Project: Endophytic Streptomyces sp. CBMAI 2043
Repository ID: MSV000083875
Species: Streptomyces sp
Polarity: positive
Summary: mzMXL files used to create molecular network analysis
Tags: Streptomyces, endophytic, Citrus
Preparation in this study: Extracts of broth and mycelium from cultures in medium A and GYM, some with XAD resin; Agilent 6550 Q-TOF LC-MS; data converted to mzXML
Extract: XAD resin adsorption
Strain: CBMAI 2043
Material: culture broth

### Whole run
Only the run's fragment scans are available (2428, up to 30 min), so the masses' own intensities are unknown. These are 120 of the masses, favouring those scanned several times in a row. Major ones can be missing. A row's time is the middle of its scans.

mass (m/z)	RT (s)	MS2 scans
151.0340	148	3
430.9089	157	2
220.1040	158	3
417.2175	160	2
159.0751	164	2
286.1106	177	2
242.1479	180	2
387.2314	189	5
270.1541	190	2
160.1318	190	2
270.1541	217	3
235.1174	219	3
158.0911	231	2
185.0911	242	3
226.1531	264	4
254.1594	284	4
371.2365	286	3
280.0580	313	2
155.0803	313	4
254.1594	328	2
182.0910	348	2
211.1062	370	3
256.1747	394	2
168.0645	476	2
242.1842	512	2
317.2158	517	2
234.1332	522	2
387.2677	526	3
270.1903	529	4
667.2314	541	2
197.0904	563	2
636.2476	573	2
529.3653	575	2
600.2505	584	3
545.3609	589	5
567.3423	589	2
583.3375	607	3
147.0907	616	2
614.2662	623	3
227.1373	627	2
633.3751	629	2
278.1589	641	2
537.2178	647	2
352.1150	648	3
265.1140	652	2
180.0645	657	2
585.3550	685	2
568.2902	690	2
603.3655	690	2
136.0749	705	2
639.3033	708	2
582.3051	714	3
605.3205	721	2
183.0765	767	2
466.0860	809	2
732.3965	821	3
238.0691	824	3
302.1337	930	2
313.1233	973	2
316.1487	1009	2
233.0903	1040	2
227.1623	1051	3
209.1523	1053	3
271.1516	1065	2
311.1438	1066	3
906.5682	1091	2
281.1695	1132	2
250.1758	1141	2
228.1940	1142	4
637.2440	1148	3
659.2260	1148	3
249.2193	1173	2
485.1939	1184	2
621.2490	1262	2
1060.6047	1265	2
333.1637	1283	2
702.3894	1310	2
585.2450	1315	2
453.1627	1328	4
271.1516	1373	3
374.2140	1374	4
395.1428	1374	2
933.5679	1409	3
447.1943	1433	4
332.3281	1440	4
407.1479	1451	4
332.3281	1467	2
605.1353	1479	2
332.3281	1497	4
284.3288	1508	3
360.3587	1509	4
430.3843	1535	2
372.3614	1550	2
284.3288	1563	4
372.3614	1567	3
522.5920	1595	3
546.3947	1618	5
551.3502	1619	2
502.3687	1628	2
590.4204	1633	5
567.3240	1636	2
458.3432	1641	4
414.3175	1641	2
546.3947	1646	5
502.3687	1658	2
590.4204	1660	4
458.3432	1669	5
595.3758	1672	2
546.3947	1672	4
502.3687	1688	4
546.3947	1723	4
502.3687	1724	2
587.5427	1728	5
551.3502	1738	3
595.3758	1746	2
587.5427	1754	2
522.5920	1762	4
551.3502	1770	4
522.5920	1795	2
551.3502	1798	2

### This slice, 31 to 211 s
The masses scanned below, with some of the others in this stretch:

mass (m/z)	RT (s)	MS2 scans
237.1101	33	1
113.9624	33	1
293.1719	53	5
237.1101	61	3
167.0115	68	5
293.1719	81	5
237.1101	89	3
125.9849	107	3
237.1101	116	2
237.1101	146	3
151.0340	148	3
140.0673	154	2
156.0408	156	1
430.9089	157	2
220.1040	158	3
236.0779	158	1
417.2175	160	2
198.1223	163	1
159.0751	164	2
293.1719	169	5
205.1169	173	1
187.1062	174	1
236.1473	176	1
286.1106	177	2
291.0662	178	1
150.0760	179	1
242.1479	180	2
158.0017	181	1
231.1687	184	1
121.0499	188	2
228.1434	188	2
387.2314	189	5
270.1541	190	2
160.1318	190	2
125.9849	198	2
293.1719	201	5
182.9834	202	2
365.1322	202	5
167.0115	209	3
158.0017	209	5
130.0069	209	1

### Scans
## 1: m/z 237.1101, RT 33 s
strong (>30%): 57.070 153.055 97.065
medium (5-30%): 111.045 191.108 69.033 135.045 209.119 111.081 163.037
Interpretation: Ion formula C13H17O4+; adduct and structure open.

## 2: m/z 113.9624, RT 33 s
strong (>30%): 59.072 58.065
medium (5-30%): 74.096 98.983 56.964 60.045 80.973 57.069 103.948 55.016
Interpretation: No confident match or formula.

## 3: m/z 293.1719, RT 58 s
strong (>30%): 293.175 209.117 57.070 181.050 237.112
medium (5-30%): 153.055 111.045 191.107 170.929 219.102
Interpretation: Formula C17H24O4 ([M+H]+), rings plus double bonds: 6. No structure assigned.

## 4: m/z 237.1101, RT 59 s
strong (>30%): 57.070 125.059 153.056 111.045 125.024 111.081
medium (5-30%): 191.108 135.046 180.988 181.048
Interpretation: Assigned ions: 153.056 C8H9O3+, 125.059 C7H9O2+, 111.045 C6H7O2+, 57.070 C4H9+. Ion formula C13H17O4+; adduct and structure open.

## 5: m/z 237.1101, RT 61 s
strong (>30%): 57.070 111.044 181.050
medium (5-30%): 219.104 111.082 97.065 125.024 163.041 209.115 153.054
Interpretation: Assigned product ions: 181.050 C9H9O4+, 111.044 C6H7O2+, 97.065 C6H9O+, 57.070 C4H9+. Ion formula C13H17O4+; adduct and structure open.

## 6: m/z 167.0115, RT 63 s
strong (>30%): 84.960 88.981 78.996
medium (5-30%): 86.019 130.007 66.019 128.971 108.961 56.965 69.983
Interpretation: Likely inorganic or metal-containing ion.

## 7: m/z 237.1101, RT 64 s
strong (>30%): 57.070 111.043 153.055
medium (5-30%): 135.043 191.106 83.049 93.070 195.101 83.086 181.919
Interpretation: Peaks explained: 191.106 C12H15O2+, 153.055 C8H9O3+, 111.043 C6H7O2+, 93.070 C7H9+, 83.049 C5H7O+, 57.070 C4H9+. Ion C13H17O4+, likely [M+H]+ of C13H16O4; structure open.

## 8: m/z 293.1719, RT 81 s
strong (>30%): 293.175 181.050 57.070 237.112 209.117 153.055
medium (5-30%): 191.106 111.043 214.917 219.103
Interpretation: Ion C17H25O4+; neutral C17H24O4, RDBE 6; structure open.

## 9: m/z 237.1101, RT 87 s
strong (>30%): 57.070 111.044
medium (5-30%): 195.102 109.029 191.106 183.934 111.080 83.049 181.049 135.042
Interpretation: Ion formula C13H17O4+; adduct and structure open.

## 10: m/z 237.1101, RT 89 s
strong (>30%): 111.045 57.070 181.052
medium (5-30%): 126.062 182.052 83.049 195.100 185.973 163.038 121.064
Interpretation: Fragments: 111.045 C6H7O2+, 83.049 C5H7O+, 57.070 C4H9+. Ion formula C13H17O4+; adduct and structure open.

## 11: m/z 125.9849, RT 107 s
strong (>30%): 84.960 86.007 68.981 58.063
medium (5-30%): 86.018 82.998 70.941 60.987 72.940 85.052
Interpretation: No confident match or formula.

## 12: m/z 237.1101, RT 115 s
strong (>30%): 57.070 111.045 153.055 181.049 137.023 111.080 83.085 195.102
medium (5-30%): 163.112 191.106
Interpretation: Ion formula C13H17O4+; adduct and structure open.

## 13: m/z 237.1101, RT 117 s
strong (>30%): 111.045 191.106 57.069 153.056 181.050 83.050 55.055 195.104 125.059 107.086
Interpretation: Ion formula C13H17O4+; adduct and structure open.
Structure candidates for C13H16O4 [M+H]+, most likely first:
  COc1cc2c(cc1OC)C(=O)CC(C)(C)O2 0.20
  CC1(C)CC(=O)C2=C(C1)OC1(C)OC(=O)CC21 0.07
  none of these 0.73

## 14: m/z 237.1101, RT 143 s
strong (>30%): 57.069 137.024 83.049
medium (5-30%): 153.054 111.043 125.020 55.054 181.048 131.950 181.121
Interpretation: Ion formula C13H17O4+; adduct and structure open.
Structure candidates for C13H16O4 [M+H]+, most likely first:
  COc1cc2c(cc1OC)C(=O)CC(C)(C)O2 0.18
  none of these 0.82

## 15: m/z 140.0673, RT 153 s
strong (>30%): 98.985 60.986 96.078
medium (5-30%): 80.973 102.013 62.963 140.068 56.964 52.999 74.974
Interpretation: Neutral losses: CO2 to 96.078. Ion formula probably C5H11NNaO2+. This spectrum alone may not be enough to confirm it. Some main peaks are unassigned, so the spectrum may be mixed.

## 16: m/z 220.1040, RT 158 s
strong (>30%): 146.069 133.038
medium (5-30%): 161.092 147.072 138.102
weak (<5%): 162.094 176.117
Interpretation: Assigned ions: 146.069 C6H9N3Na+, 138.102 C7H12N3+, 133.038 C5H6N2NaO+. Tentatively Hercynine, C[N+](C)(C)C(Cc1cnc[nH]1)C(=O)[O-] (C9H15N3O2, [M+Na]+).
Structure candidates for C9H15N3O2 [M+Na]+, most likely first:
  Hercynine, C[N+](C)(C)C(Cc1cnc[nH]1)C(=O)[O-] 0.57
  none of these 0.43

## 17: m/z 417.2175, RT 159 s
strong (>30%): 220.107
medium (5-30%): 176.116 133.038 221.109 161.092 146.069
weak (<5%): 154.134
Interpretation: Assigned ions: 220.107 C9H15N3NaO2+, 176.116 C8H15N3Na+, 161.092 C6H13N2O3+, 154.134 C8H16N3+, 146.069 C6H9N3Na+, 133.038 C5H6N2NaO+. Ion formula probably C18H30N6NaO4+.

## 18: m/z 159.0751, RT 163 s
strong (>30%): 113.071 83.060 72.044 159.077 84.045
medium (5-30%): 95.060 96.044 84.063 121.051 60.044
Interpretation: C6H10N2O3, [M+H]+: 5-hydroxyectoine or an isomer (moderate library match). CC1=NC(C(=O)O)C(O)CN1

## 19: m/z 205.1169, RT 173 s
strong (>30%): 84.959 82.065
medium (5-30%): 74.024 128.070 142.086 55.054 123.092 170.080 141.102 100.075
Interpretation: Fragments: 82.065 C5H8N+, 74.024 C2H4NO2+. Ion C8H17N2O4+, likely [M+H]+ of C8H16N2O4; structure open.

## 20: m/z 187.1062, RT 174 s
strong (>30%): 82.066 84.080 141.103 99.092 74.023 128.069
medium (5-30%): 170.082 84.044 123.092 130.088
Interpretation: Appears at about the same time as scan 19, and the two masses fit one molecule, C8H16N2O4, as [M+H]+ there and [M+H-H2O]+ here. That would make the ion C8H15N2O3+.

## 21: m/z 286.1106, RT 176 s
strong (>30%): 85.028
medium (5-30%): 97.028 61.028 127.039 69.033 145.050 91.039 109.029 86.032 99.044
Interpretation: Assigned ions: 97.028 C5H5O2+, 85.028 C4H5O2+, 61.028 C2H5O2+. Ion C9H20NO9+, likely [M+NH4]+ of C9H16O9; structure open.

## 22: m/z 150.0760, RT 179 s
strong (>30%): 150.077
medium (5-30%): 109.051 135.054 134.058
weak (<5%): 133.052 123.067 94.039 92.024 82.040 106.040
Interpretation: Ion formula C6H8N5+; adduct and structure open.

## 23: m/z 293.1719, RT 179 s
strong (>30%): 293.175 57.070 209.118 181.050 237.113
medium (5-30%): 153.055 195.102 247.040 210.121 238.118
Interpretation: Neutral losses: C4H8 to 237.113. Ion formula probably C17H25O4+. A better scan would help confirm this.

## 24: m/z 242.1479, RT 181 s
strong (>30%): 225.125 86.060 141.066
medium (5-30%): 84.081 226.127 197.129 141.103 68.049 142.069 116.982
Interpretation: Neutral losses: NH3 to 225.125. By mass alone: 141.066 C6H9N2O2+, 86.060 C4H8NO+, 84.081 C5H10N+. Often a marker: 84.081 (lysine or pipecolate immonium); isomers are possible.

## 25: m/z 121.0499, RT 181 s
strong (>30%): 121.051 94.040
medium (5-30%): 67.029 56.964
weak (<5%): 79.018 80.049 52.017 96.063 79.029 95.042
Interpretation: Neutral losses: HCN to 94.040. Fragment formulas: 94.040 C4H4N3+, 79.029 C4H3N2+, 67.029 C3H3N2+. Tentatively Purine, c1ncc2nc[nH]c2n1 (C5H4N4, [M+H]+).
Structure candidates for C5H4N4 [M+H]+, most likely first:
  Purine, c1ncc2nc[nH]c2n1 0.68
  2,4,7,8-tetrazabicyclo[4.2.1]nona-1(8),2,4,6(9)-tetraene, C1=NC=Nc2cc1[nH]n2 0.03
  none of these 0.29

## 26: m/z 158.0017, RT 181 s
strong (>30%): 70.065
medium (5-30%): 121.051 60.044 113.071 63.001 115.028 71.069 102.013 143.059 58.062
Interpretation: Not annotated.

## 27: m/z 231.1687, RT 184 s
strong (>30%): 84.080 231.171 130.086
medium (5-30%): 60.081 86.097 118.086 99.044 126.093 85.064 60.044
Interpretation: Ion formula C11H23N2O3+; adduct and structure open.

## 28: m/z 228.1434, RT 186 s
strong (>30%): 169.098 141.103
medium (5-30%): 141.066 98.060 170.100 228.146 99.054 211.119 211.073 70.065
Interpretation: Ion C9H18N5O2+, likely [M+H]+ of C9H17N5O2; structure open.
Structure candidates for C9H17N5O2 [M+H]+, most likely first:
  CC1NC(=O)C(CCCNC(=N)N)NC1=O (in silico) 0.15
  none of these 0.85

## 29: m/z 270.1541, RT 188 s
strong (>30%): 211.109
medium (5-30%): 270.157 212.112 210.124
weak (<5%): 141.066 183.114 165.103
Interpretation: Ion formula C11H20N5O3+; adduct and structure open. A better scan would help confirm this.

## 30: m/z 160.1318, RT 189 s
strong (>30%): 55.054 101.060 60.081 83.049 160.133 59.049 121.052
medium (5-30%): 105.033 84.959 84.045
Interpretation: Ion formula C8H18NO2+; adduct and structure open.

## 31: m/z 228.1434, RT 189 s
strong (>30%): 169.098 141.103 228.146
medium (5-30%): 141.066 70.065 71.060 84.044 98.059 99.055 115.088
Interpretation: Ion C9H18N5O2+, likely [M+H]+ of C9H17N5O2; structure open. A better scan would help confirm this.
Structure candidates for C9H17N5O2 [M+H]+, most likely first:
  CC1NC(=O)C(CCCNC(=N)N)NC1=O (in silico) 0.14
  none of these 0.86

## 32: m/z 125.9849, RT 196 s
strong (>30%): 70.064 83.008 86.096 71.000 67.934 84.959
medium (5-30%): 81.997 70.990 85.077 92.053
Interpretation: Neutral losses: CO2 to 81.997.

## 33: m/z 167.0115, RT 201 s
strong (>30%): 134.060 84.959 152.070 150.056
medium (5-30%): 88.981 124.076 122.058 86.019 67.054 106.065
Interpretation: Likely inorganic or metal-containing ion. A better scan would help confirm this.

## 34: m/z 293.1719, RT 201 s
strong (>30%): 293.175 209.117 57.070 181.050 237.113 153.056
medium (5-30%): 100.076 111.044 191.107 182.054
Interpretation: Neutral losses: C4H8 to 237.113. By mass alone: 111.044 C6H7O2+, 57.070 C4H9+.

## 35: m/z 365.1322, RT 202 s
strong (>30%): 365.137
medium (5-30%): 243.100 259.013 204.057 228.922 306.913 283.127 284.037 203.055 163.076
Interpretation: Assigned ions: 243.100 C13H16NaO3+, 163.076 C10H11O2+. Ion formula probably C20H22NaO5+.

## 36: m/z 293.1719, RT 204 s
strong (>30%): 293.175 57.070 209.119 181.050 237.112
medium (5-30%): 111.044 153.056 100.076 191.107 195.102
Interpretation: Neutral losses: C4H8 to 237.112. By mass alone: 111.044 C6H7O2+, 100.076 C5H10NO+, 57.070 C4H9+.

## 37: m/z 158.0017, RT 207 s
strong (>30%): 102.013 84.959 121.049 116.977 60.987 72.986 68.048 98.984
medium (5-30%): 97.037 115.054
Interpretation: Unknown.

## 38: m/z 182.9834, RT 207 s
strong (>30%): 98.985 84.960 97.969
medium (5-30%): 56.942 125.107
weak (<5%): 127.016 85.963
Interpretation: Likely inorganic or metal-containing ion.

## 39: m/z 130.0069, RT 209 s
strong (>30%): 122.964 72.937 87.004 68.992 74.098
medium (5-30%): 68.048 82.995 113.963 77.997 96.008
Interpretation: Probably not a sample metabolite as such: iron adduct ion, FeC4H10O+.

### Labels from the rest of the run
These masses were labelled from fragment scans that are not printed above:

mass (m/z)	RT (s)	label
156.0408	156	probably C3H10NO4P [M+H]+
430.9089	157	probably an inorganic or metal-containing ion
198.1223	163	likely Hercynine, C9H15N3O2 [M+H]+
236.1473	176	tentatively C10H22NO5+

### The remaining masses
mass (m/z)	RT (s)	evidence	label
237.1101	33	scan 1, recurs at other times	C13H17O4+ (perhaps background, or a peak's tail)
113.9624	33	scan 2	unassigned
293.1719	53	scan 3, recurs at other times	probably C17H24O4 [M+H]+ (perhaps background, or a peak's tail)
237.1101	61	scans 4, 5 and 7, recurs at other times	probably C13H16O4 [M+H]+ (perhaps background, or a peak's tail)
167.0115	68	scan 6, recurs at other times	probably an inorganic or metal-containing ion (perhaps background, or a peak's tail)
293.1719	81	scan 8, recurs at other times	C17H25O4+ (perhaps background, or a peak's tail)
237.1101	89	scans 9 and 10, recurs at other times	C13H17O4+ (perhaps background, or a peak's tail)
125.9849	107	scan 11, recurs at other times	unassigned (perhaps background, or a peak's tail)
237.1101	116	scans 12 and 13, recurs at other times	C13H17O4+ (perhaps background, or a peak's tail)
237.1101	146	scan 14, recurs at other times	C13H17O4+ (perhaps background, or a peak's tail)
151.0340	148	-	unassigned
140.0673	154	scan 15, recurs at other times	tentatively C5H11NNaO2+ (the spectrum may be mixed) (perhaps background, or a peak's tail)
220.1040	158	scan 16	tentatively Hercynine, C9H15N3O2 [M+Na]+
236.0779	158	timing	probably [M+K]+ of the molecule that gives 220.1040 (tentatively Hercynine)
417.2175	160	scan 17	tentatively C18H30N6NaO4+
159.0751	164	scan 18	tentatively 5-hydroxyectoine or an isomer, C6H10N2O3 [M+H]+
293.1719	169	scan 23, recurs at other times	tentatively C17H25O4+ (perhaps background, or a peak's tail)
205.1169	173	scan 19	probably C8H16N2O4 [M+H]+
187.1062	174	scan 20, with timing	probably [M+H-H2O]+ of the molecule that gives 205.1169 (C8H16N2O4)
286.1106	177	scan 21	probably C9H16O9 [M+NH4]+
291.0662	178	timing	probably [M+Na]+ of the molecule that gives 286.1106 (C9H16O9)
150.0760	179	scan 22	C6H8N5+
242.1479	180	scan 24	unassigned
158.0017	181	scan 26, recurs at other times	unassigned (perhaps background, or a peak's tail)
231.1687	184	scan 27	C11H23N2O3+
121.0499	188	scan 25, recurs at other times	tentatively Purine, C5H4N4 [M+H]+ (perhaps background, or a peak's tail)
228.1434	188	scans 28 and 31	probably C9H17N5O2 [M+H]+
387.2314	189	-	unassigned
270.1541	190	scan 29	probably C11H20N5O3+
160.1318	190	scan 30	C8H18NO2+
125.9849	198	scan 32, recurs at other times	unassigned (perhaps background, or a peak's tail)
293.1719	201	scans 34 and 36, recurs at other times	unassigned (perhaps background, or a peak's tail)
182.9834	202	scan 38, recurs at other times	probably an inorganic or metal-containing ion (perhaps background, or a peak's tail)
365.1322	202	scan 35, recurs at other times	tentatively C20H22NaO5+ (perhaps background, or a peak's tail)
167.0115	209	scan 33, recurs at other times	probably an inorganic or metal-containing ion (perhaps background, or a peak's tail)
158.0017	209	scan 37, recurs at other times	unassigned (perhaps background, or a peak's tail)
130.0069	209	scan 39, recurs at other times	probably an iron adduct ion (perhaps background, or a peak's tail)

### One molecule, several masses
- At 158 s, 2 masses probably come from one molecule, tentatively Hercynine (C9H15N3O2): 220.1040 [M+Na]+ and 236.0779 [M+K]+.
- At 173 s, 2 masses probably come from one molecule, C8H16N2O4: 205.1169 [M+H]+ and 187.1062 [M+H-H2O]+.
- At 177 s, 2 masses probably come from one molecule, C9H16O9: 286.1106 [M+NH4]+ and 291.0662 [M+Na]+.